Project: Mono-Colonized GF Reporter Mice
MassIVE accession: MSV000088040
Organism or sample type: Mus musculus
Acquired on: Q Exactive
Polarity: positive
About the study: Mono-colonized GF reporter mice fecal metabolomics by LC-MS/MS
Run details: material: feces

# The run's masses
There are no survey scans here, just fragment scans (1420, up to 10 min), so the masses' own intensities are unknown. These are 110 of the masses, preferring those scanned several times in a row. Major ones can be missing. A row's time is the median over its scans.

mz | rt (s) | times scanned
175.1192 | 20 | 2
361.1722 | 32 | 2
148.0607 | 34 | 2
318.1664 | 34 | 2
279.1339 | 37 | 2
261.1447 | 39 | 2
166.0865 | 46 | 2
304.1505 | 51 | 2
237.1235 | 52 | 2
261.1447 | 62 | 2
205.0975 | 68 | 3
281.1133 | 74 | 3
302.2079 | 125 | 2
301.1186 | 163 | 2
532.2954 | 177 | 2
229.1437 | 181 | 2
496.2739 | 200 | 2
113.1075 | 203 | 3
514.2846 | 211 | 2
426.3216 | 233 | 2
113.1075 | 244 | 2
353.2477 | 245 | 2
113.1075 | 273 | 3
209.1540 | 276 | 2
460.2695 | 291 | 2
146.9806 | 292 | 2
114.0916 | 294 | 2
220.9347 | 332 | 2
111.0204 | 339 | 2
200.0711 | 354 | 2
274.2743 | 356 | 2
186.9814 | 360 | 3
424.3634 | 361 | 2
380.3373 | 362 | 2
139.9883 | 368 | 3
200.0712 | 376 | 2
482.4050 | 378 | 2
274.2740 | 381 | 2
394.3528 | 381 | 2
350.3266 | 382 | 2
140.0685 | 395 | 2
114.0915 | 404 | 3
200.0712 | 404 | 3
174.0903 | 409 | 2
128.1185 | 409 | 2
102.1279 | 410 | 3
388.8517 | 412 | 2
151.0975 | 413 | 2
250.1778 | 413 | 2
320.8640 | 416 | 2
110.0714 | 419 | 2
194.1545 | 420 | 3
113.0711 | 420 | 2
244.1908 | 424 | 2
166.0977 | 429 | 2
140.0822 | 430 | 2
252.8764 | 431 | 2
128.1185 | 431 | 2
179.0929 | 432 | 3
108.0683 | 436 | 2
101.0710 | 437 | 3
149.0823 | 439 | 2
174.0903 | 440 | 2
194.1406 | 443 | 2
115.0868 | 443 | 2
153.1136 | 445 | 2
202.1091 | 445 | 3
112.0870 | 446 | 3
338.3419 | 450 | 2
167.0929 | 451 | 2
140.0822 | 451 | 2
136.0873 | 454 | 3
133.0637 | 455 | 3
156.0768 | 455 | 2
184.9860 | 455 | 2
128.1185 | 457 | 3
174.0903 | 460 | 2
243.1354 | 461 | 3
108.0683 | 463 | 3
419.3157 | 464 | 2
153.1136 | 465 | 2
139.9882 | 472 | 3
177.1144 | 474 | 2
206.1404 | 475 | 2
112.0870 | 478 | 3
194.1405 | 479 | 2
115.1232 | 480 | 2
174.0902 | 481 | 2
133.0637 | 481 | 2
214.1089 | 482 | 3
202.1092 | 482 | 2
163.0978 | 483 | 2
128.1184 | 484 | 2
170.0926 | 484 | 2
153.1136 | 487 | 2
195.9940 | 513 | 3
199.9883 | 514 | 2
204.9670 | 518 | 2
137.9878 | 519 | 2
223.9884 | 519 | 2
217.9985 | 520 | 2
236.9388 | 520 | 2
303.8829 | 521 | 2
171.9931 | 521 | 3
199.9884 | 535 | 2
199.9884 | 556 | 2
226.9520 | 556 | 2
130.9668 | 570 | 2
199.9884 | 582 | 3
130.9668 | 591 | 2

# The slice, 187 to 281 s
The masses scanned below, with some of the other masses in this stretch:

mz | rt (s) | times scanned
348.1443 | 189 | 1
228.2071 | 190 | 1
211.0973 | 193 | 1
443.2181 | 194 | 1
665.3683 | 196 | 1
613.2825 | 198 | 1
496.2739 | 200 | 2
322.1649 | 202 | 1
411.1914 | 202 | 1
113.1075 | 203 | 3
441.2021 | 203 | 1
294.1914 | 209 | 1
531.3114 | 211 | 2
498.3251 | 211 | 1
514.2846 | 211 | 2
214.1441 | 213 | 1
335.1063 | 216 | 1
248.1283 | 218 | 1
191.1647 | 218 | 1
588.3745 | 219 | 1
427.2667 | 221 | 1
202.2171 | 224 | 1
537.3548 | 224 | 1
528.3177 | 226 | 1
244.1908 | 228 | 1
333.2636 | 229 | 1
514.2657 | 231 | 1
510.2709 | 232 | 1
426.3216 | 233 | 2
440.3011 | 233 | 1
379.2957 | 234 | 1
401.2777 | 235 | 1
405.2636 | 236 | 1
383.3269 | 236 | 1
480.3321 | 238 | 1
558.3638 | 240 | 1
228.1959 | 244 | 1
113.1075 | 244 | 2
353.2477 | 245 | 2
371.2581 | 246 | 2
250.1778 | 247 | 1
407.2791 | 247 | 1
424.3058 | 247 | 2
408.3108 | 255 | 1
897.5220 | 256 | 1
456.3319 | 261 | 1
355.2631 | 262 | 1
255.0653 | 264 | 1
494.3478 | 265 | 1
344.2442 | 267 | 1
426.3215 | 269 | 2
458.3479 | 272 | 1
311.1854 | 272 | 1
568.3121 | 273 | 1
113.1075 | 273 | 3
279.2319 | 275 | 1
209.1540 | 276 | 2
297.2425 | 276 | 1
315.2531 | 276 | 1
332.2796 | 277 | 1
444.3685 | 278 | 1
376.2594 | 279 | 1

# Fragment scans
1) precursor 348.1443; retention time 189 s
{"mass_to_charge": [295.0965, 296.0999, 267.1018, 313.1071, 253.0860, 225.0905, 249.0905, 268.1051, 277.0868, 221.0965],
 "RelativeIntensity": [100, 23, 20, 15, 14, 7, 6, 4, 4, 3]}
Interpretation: C18H22NO6+; most likely C18H18O6 as [M+NH4]+. No structure assigned.
Peaks: m/z 225.0905 C15H13O2+; m/z 249.0905 C17H13O2+; m/z 253.0860 C16H13O3+; m/z 267.1018 C17H15O3+; m/z 295.0965 C18H15O4+ (loss of 2 H2O + NH3); m/z 313.1071 C18H17O5+ (loss of H2O + NH3)
Possible structures for C18H18O6 [M+NH4]+ (probability): 9% O=C(O)CCc1ccc(Oc2cc(CCC(=O)O)ccc2O)cc1; 8% O=C(O)CCc1ccc(O)c(-c2cc(CCC(=O)O)ccc2O)c1; 3% O=C(O)CC(c1cccc(O)c1)C(CC(=O)O)c1cccc(O)c1 (in silico); 80% none of these

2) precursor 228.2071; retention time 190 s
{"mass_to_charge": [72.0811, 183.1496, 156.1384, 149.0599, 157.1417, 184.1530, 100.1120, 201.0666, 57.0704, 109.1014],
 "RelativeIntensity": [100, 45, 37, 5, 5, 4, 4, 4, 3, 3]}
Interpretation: Ion formula C12H26N3O+; adduct and structure open.
Peaks: m/z 72.0811 C4H10N+; m/z 156.1384 C9H18NO+ (loss of C3H8N2); m/z 183.1496 C10H19N2O+ (loss of C2H7N)

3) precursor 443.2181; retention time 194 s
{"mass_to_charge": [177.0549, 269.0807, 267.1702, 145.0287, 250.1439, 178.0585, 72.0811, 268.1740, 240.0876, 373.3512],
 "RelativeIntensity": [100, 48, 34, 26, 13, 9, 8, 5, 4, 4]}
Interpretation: Ion formula C24H31N2O6+; adduct and structure open. Class: Cinnamic acids and derivatives.
Peaks: m/z 72.0811 C4H10N+; m/z 145.0287 C9H5O2+; m/z 177.0549 C10H9O3+; m/z 250.1439 C14H20NO3+; m/z 267.1702 C14H23N2O3+; m/z 269.0807 C16H13O4+

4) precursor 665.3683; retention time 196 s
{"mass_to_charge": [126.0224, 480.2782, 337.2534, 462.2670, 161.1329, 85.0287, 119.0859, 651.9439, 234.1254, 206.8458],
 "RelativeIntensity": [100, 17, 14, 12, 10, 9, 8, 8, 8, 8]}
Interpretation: C31H57N2O11S+; most likely C31H53NO11S as [M+NH4]+. No structure assigned. This scan alone may not settle the call.
Peaks: m/z 85.0287 C4H5O2+; m/z 119.0859 C9H11+; m/z 126.0224 C2H8NO3S+; m/z 161.1329 C12H17+

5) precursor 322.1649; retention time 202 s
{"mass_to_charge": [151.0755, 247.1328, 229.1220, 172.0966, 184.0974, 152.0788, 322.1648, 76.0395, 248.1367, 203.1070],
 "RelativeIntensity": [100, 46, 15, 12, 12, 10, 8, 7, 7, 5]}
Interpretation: C17H24NO5+; most likely C17H23NO5 as [M+H]+. No structure assigned. Class: Carboxylic acids and derivatives.
Peaks: m/z 76.0395 C2H6NO2+; m/z 151.0755 C9H11O2+; m/z 172.0966 C8H14NO3+; m/z 184.0974 C9H14NO3+; m/z 203.1070 C13H15O2+; m/z 229.1220 C15H17O2+ (loss of C2H7NO3); m/z 247.1328 C15H19O3+ (loss of C2H5NO2); m/z 322.1648 C17H24NO5+ (precursor)
Possible structures for C17H23NO5 [M+H]+ (probability): 22% Cc1c(O)cc2c(c1C)OC(C)(CCC(=O)NCC(=O)O)CC2 (in silico); 78% none of these

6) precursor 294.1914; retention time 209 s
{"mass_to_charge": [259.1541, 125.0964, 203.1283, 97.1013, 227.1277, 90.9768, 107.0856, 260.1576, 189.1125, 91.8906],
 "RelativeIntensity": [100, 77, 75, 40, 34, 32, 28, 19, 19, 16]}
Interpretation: C13H28NO6+; most likely C13H24O6 as [M+NH4]+. No structure assigned.
Peaks: m/z 97.1013 C7H13+; m/z 107.0856 C8H11+; m/z 125.0964 C8H13O+; m/z 189.1125 C9H17O4+; m/z 203.1283 C10H19O4+ (loss of C3H9NO2); m/z 227.1277 C12H19O4+; m/z 259.1541 C13H23O5+ (loss of H2O + NH3)
Possible structures for C13H24O6 [M+NH4]+ (probability): 9% 9-O-(2,3-dihydroxypropyl) 1-O-methyl nonanedioate, COC(=O)CCCCCCCC(=O)OCC(O)CO (in silico); 3% COC(=O)CCCCCCCC(=O)OC(CO)CO (in silico); 88% none of these

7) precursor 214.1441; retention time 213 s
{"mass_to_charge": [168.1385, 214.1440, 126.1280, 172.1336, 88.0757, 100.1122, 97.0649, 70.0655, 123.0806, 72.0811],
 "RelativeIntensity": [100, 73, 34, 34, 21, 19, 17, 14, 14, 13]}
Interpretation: C11H20NO3+; most likely C11H19NO3 as [M+H]+. No structure assigned.
Peaks: m/z 70.0655 C4H8N+; m/z 72.0811 C4H10N+; m/z 88.0757 C4H10NO+; m/z 97.0649 C6H9O+; m/z 100.1122 C6H14N+; m/z 123.0806 C8H11O+ (loss of C3H9NO2); m/z 126.1280 C8H16N+ (loss of C3H4O3); m/z 168.1385 C10H18NO+ (loss of CH2O2); m/z 172.1336 C9H18NO2+ (loss of C2H2O); m/z 214.1440 C11H20NO3+ (precursor)
Possible structures for C11H19NO3 [M+H]+ (probability): 13% 2-(hex-2-enoylamino)-3-methylbutanoic acid, CCCC=CC(=O)NC(C(=O)O)C(C)C (in silico); 11% 4-methyl-2-[[(Z)-4-oxopent-2-en-2-yl]amino]pentanoic acid, CC(=O)C=C(C)NC(CC(C)C)C(=O)O; 76% none of these

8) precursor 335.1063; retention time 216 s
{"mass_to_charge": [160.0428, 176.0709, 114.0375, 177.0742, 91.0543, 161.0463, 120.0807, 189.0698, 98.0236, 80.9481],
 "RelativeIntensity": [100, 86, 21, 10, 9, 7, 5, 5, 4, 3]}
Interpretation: Level 2: Penicillin G | C16H18N2O4S | [M+H]+ | CC1(C)SC2C(NC(=O)Cc3ccccc3)C(=O)N2C1C(=O)O. Belongs to Carboxylic acids and derivatives.
Peaks: m/z 114.0375 C5H8NS+; m/z 160.0428 C6H10NO2S+; m/z 176.0709 C10H10NO2+

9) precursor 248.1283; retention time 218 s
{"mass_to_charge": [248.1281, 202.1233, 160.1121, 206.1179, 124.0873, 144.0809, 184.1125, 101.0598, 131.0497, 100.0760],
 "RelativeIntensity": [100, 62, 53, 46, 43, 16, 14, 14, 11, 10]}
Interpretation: C14H18NO3+; most likely C14H17NO3 as [M+H]+. No structure assigned. Class: Carboxylic acids and derivatives.
Peaks: m/z 100.0760 C5H10NO+; m/z 101.0598 C5H9O2+; m/z 131.0497 C9H7O+; m/z 144.0809 C10H10N+; m/z 160.1121 C11H14N+ (loss of C3H4O3); m/z 184.1125 C13H14N+ (loss of CH2O2 + H2O); m/z 202.1233 C13H16NO+ (loss of CH2O2); m/z 206.1179 C12H16NO2+ (loss of C2H2O); m/z 248.1281 C14H18NO3+ (precursor)
Possible structures for C14H17NO3 [M+H]+ (probability): 44% 2-(4-oxopent-2-en-2-ylamino)-3-phenylpropanoic acid, CC(=O)C=C(C)NC(Cc1ccccc1)C(=O)O; 56% none of these

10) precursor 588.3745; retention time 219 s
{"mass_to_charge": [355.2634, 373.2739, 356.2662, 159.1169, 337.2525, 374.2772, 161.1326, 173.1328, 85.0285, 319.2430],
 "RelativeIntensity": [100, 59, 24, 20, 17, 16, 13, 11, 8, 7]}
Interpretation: C30H54NO10+; most likely C30H50O10 as [M+NH4]+. No structure assigned. Much of the strong signal is not assigned to this ion.

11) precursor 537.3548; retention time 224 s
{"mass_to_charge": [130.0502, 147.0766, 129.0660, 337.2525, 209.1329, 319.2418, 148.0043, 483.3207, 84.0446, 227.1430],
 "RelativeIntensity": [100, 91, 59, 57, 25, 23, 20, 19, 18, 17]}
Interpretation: [M+H]+ of C29H48N2O7: Gln-CA, CC(CCC(=O)NC(CCC(N)=O)C(=O)O)C1CCC2C3C(O)CC4CC(O)CCC4(C)C3CC(O)C12C, or an isomer much like it. Class: Steroids and steroid derivatives.
Peaks: m/z 84.0446 C4H6NO+; m/z 129.0660 C5H9N2O2+; m/z 130.0502 C5H8NO3+; m/z 147.0766 C5H11N2O3+; m/z 209.1329 C16H17+; m/z 227.1430 C16H19O+; m/z 483.3207 C26H45NO7+•
Possible structures for C29H48N2O7 [M+H]+ (probability): 21% Gln-CA, CC(CCC(=O)NC(CCC(N)=O)C(=O)O)C1CCC2C3C(O)CC4CC(O)CCC4(C)C3CC(O)C12C; 79% none of these

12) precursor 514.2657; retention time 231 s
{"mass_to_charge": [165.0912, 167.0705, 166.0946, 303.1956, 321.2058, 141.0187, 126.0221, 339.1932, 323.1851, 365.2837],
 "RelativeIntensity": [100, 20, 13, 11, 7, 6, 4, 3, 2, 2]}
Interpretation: C25H40NO10+; most likely C25H36O10 as [M+NH4]+. No structure assigned. Class: Organooxygen compounds.
Peaks: m/z 141.0187 C6H5O4+; m/z 165.0912 C10H13O2+; m/z 167.0705 C9H11O3+; m/z 303.1956 C19H27O3+; m/z 321.2058 C19H29O4+
Possible structures for C25H36O10 [M+NH4]+ (probability): 16% alpha-CMBHC glucuronide, Cc1c(C)c2c(c(C)c1OC1OC(C(=O)O)C(O)C(O)C1O)CCC(C)(CCCC(C)C(=O)O)O2; 84% none of these

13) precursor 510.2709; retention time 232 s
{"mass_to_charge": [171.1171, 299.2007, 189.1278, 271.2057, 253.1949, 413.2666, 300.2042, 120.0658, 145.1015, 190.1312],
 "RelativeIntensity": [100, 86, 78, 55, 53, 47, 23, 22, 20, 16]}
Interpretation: Ion formula C26H40NO9+; adduct and structure open.
Peaks: m/z 145.1015 C11H13+; m/z 171.1171 C13H15+; m/z 189.1278 C13H17O+; m/z 253.1949 C19H25+; m/z 271.2057 C19H27O+; m/z 299.2007 C20H27O2+

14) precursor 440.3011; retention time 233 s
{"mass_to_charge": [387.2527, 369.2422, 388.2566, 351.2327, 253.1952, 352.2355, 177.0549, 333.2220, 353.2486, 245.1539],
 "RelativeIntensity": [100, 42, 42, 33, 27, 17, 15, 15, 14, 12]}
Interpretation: C24H42NO6+; most likely C24H38O6 as [M+NH4]+. No structure assigned. Class: Steroids and steroid derivatives.
Peaks: m/z 177.0549 C10H9O3+; m/z 351.2327 C24H31O2+; m/z 369.2422 C24H33O3+; m/z 387.2527 C24H35O4+ (loss of 2 H2O + NH3)
Possible structures for C24H38O6 [M+NH4]+ (probability): 7% CC(C=CC(=O)O)C1CCC2C3C(O)C(O)C4CC(O)CCC4(C)C3CC(O)C12C; 4% CC(C(=O)CC(=O)O)C1CCC2C3C(O)CC4CC(O)CCC4(C)C3CC(O)C12C (in silico); 4% CC(CCC(=O)O)C1CCC2C3C(O)CC4CC(=O)C(O)CC4(C)C3CC(O)C12C; 85% none of these

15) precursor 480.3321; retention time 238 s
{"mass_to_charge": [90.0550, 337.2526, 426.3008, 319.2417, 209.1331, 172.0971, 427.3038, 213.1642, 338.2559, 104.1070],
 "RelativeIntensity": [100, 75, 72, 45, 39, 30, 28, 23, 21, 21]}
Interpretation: Level 3: C27H45NO6 | [M+H]+ | Ala-CA or isomer | CC(NC(=O)CCC(C)C1CCC2C3C(O)CC4CC(O)CCC4(C)C3CC(O)C12C)C(=O)O Alternative with the same formula: Ala-aMCA (CC(NC(=O)CCC(C)C1CCC2C3C(O)C(O)C4CC(O)CCC4(C)C3CCC12C)C(=O)O).
Peaks: m/z 90.0550 C3H8NO2+; m/z 172.0971 C8H14NO3+; m/z 209.1331 C16H17+; m/z 213.1642 C16H21+; m/z 319.2417 C24H31+; m/z 337.2526 C24H33O+; m/z 426.3008 C27H40NO3+ (loss of 3 H2O)

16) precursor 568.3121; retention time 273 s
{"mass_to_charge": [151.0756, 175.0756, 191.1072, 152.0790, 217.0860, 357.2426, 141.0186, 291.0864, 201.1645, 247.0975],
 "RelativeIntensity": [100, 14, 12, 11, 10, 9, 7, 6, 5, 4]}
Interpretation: C29H46NO10+; most likely C29H42O10 as [M+NH4]+. No structure assigned.
Peaks: m/z 141.0186 C6H5O4+; m/z 151.0756 C9H11O2+; m/z 175.0756 C11H11O2+; m/z 191.1072 C12H15O2+; m/z 201.1645 C15H21+; m/z 217.0860 C13H13O3+; m/z 247.0975 C14H15O4+; m/z 291.0864 C15H15O6+; m/z 357.2426 C23H33O3+

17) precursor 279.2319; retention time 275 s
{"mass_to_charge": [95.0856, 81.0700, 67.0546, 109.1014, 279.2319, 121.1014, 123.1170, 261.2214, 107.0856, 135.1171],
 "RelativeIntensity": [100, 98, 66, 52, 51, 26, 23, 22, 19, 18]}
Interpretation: Ion formula C18H31O2+; adduct and structure open. Class: Fatty Acyls. May be an in-source fragment.
Peaks: m/z 67.0546 C5H7+; m/z 81.0700 C6H9+; m/z 95.0856 C7H11+; m/z 107.0856 C8H11+; m/z 109.1014 C8H13+; m/z 121.1014 C9H13+; m/z 123.1170 C9H15+; m/z 135.1171 C10H15+; m/z 261.2214 C18H29O+ (loss of H2O); m/z 279.2319 C18H31O2+ (precursor)

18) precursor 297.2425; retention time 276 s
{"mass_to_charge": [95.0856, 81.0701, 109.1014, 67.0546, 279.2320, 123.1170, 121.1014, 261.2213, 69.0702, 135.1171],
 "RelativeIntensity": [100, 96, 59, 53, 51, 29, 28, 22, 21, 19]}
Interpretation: Tentatively the lipid FA 18:1;O2 (C18H34O4, [M+H-H2O]+).
Peaks: m/z 67.0546 C5H7+; m/z 69.0702 C5H9+; m/z 81.0701 C6H9+; m/z 95.0856 C7H11+; m/z 109.1014 C8H13+; m/z 121.1014 C9H13+; m/z 123.1170 C9H15+; m/z 135.1171 C10H15+; m/z 261.2213 C18H29O+ (loss of 2 H2O); m/z 279.2320 C18H31O2+ (loss of H2O)

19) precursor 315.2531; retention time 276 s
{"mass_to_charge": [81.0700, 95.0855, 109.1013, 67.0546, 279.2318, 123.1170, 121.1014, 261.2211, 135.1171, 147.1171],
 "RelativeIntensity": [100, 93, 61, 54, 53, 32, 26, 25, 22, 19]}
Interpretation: Appears at about the same time as scan 18, and the two masses fit one molecule, C18H34O4, as [M+H-H2O]+ there and [M+H]+ here. So this ion is probably C18H35O4+.
Peaks: m/z 67.0546 C5H7+; m/z 81.0700 C6H9+; m/z 95.0855 C7H11+; m/z 109.1013 C8H13+; m/z 121.1014 C9H13+; m/z 123.1170 C9H15+; m/z 135.1171 C10H15+; m/z 147.1171 C11H15+; m/z 261.2211 C18H29O+ (loss of 3 H2O); m/z 279.2318 C18H31O2+ (loss of 2 H2O)
Possible structures for C18H34O4 [M+H]+ (probability): 11% 18-hydroxy-(9,10)-epoxy-octadecanoate, O=C(O)CCCCCCCC1OC1CCCCCCCCO; 89% none of these

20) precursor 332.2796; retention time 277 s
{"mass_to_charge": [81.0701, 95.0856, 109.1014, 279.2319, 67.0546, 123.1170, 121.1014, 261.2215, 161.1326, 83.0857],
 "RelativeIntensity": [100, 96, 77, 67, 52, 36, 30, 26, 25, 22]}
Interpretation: Appears at about the same time as scan 18, and the two masses fit one molecule, C18H34O4, as [M+H-H2O]+ there and [M+NH4]+ here. The ion is then C18H38NO4+.
Peaks: m/z 67.0546 C5H7+; m/z 81.0701 C6H9+; m/z 83.0857 C6H11+; m/z 95.0856 C7H11+; m/z 109.1014 C8H13+; m/z 121.1014 C9H13+; m/z 123.1170 C9H15+; m/z 161.1326 C12H17+; m/z 261.2215 C18H29O+; m/z 279.2319 C18H31O2+ (loss of 2 H2O + NH3)

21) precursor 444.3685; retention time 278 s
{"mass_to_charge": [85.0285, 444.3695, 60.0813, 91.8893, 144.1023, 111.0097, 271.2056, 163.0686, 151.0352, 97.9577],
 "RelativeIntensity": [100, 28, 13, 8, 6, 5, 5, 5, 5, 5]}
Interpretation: CAR 18:0;O, C25H49NO5, [M+H]+; acylcarnitine by its class-specific fragments. Only the carbons, unsaturation and extra oxygens of the chain are known.
Peaks: m/z 60.0813 C3H10N+; m/z 85.0285 C4H5O2+; m/z 144.1023 C7H14NO2+; m/z 444.3695 C25H50NO5+ (precursor)

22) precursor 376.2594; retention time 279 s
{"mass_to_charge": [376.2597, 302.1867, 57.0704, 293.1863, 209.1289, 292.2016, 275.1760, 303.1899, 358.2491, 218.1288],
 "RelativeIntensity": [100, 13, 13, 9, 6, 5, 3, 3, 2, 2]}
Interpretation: Ion formula C21H34N3O3+; adduct and structure open.
Peaks: m/z 57.0704 C4H9+; m/z 209.1289 C11H17N2O2+; m/z 218.1288 C12H16N3O+; m/z 275.1760 C16H23N2O2+; m/z 292.2016 C16H26N3O2+ (loss of C5H8O); m/z 293.1863 C16H25N2O3+ (loss of C5H9N); m/z 302.1867 C17H24N3O2+ (loss of C4H10O); m/z 358.2491 C21H32N3O2+ (loss of H2O); m/z 376.2597 C21H34N3O3+ (precursor)

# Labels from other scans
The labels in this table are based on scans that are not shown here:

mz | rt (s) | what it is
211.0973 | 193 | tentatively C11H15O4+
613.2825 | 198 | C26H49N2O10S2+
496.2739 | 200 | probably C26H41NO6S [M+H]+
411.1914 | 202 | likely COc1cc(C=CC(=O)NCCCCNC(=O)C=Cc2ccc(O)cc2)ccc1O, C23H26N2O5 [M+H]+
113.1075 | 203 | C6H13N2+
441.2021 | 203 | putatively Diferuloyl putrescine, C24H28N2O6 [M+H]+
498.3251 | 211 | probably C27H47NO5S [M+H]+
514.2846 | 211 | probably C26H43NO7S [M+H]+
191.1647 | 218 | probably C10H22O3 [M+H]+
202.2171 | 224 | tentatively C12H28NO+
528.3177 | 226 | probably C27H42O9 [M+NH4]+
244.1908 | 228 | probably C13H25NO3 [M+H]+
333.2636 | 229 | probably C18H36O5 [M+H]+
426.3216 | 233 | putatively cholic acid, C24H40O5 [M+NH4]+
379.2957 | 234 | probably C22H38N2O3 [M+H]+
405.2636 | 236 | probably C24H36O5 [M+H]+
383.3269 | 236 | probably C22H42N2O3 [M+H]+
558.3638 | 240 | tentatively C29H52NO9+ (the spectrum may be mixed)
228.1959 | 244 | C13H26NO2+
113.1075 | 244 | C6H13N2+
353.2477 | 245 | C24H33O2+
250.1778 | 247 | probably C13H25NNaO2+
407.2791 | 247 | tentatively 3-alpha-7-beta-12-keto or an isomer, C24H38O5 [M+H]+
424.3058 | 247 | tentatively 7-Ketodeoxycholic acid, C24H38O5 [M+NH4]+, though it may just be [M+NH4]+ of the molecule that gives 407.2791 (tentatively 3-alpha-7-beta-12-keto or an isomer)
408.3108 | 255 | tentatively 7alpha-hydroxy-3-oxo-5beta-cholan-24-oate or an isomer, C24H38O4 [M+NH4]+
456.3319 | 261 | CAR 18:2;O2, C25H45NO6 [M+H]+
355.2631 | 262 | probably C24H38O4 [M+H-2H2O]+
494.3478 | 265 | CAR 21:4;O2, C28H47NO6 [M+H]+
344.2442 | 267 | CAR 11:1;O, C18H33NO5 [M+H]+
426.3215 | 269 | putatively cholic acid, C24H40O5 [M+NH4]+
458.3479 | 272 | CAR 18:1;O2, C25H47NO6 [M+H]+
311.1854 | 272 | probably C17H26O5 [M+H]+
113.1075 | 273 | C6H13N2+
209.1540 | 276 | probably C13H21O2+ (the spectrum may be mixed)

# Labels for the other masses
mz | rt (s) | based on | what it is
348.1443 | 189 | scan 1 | probably C18H18O6 [M+NH4]+
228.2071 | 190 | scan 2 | C12H26N3O+
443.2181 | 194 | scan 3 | C24H31N2O6+
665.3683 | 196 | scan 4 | probably C31H53NO11S [M+NH4]+
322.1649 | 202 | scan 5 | probably C17H23NO5 [M+H]+
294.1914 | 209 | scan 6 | probably C13H24O6 [M+NH4]+
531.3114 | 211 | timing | probably [M+NH4]+ of the molecule that gives 514.2846 (C26H43NO7S)
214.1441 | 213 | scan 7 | probably C11H19NO3 [M+H]+
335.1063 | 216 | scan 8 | putatively Penicillin G, C16H18N2O4S [M+H]+
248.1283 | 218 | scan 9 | probably C14H17NO3 [M+H]+
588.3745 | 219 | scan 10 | probably C30H50O10 [M+NH4]+ (the spectrum may be mixed)
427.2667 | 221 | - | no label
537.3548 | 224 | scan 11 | Gln-CA or an isomer, C29H48N2O7 [M+H]+
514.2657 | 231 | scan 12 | probably C25H36O10 [M+NH4]+
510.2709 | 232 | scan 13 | C26H40NO9+
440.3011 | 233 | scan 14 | probably C24H38O6 [M+NH4]+
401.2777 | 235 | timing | probably [M+Na]+ of the molecule that gives 379.2957 (C22H38N2O3)
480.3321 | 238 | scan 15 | tentatively Ala-CA or an isomer, C27H45NO6 [M+H]+
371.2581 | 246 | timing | probably [M+H-2H2O]+ of the molecule that gives 407.2791 (tentatively 3-alpha-7-beta-12-keto or an isomer)
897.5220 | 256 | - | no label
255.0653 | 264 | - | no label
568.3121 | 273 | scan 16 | probably C29H42O10 [M+NH4]+
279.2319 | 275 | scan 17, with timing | probably [M+H-2H2O]+ of the molecule that gives 297.2425 (tentatively FA 18:1;O2)
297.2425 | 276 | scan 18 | tentatively FA 18:1;O2, C18H34O4 [M+H-H2O]+
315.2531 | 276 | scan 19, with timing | probably [M+H]+ of the molecule that gives 297.2425 (tentatively FA 18:1;O2)
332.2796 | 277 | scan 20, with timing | probably [M+NH4]+ of the molecule that gives 297.2425 (tentatively FA 18:1;O2)
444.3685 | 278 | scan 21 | CAR 18:0;O, C25H49NO5 [M+H]+
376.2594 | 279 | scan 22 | C21H34N3O3+

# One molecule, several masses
- At 211 s, 2 masses probably come from one molecule, C26H43NO7S: 514.2846 [M+H]+ and 531.3114 [M+NH4]+.
- At 234 s, 2 masses probably come from one molecule, C22H38N2O3: 379.2957 [M+H]+ and 401.2777 [M+Na]+.
- At 247 s, 2 masses probably come from one molecule, tentatively 3-alpha-7-beta-12-keto or an isomer (C24H38O5): 407.2791 [M+H]+ and 371.2581 [M+H-2H2O]+.
- At 276 s, 4 masses probably come from one molecule, tentatively FA 18:1;O2 (C18H34O4): 297.2425 [M+H-H2O]+, 315.2531 [M+H]+, 332.2796 [M+NH4]+ and 279.2319 [M+H-2H2O]+.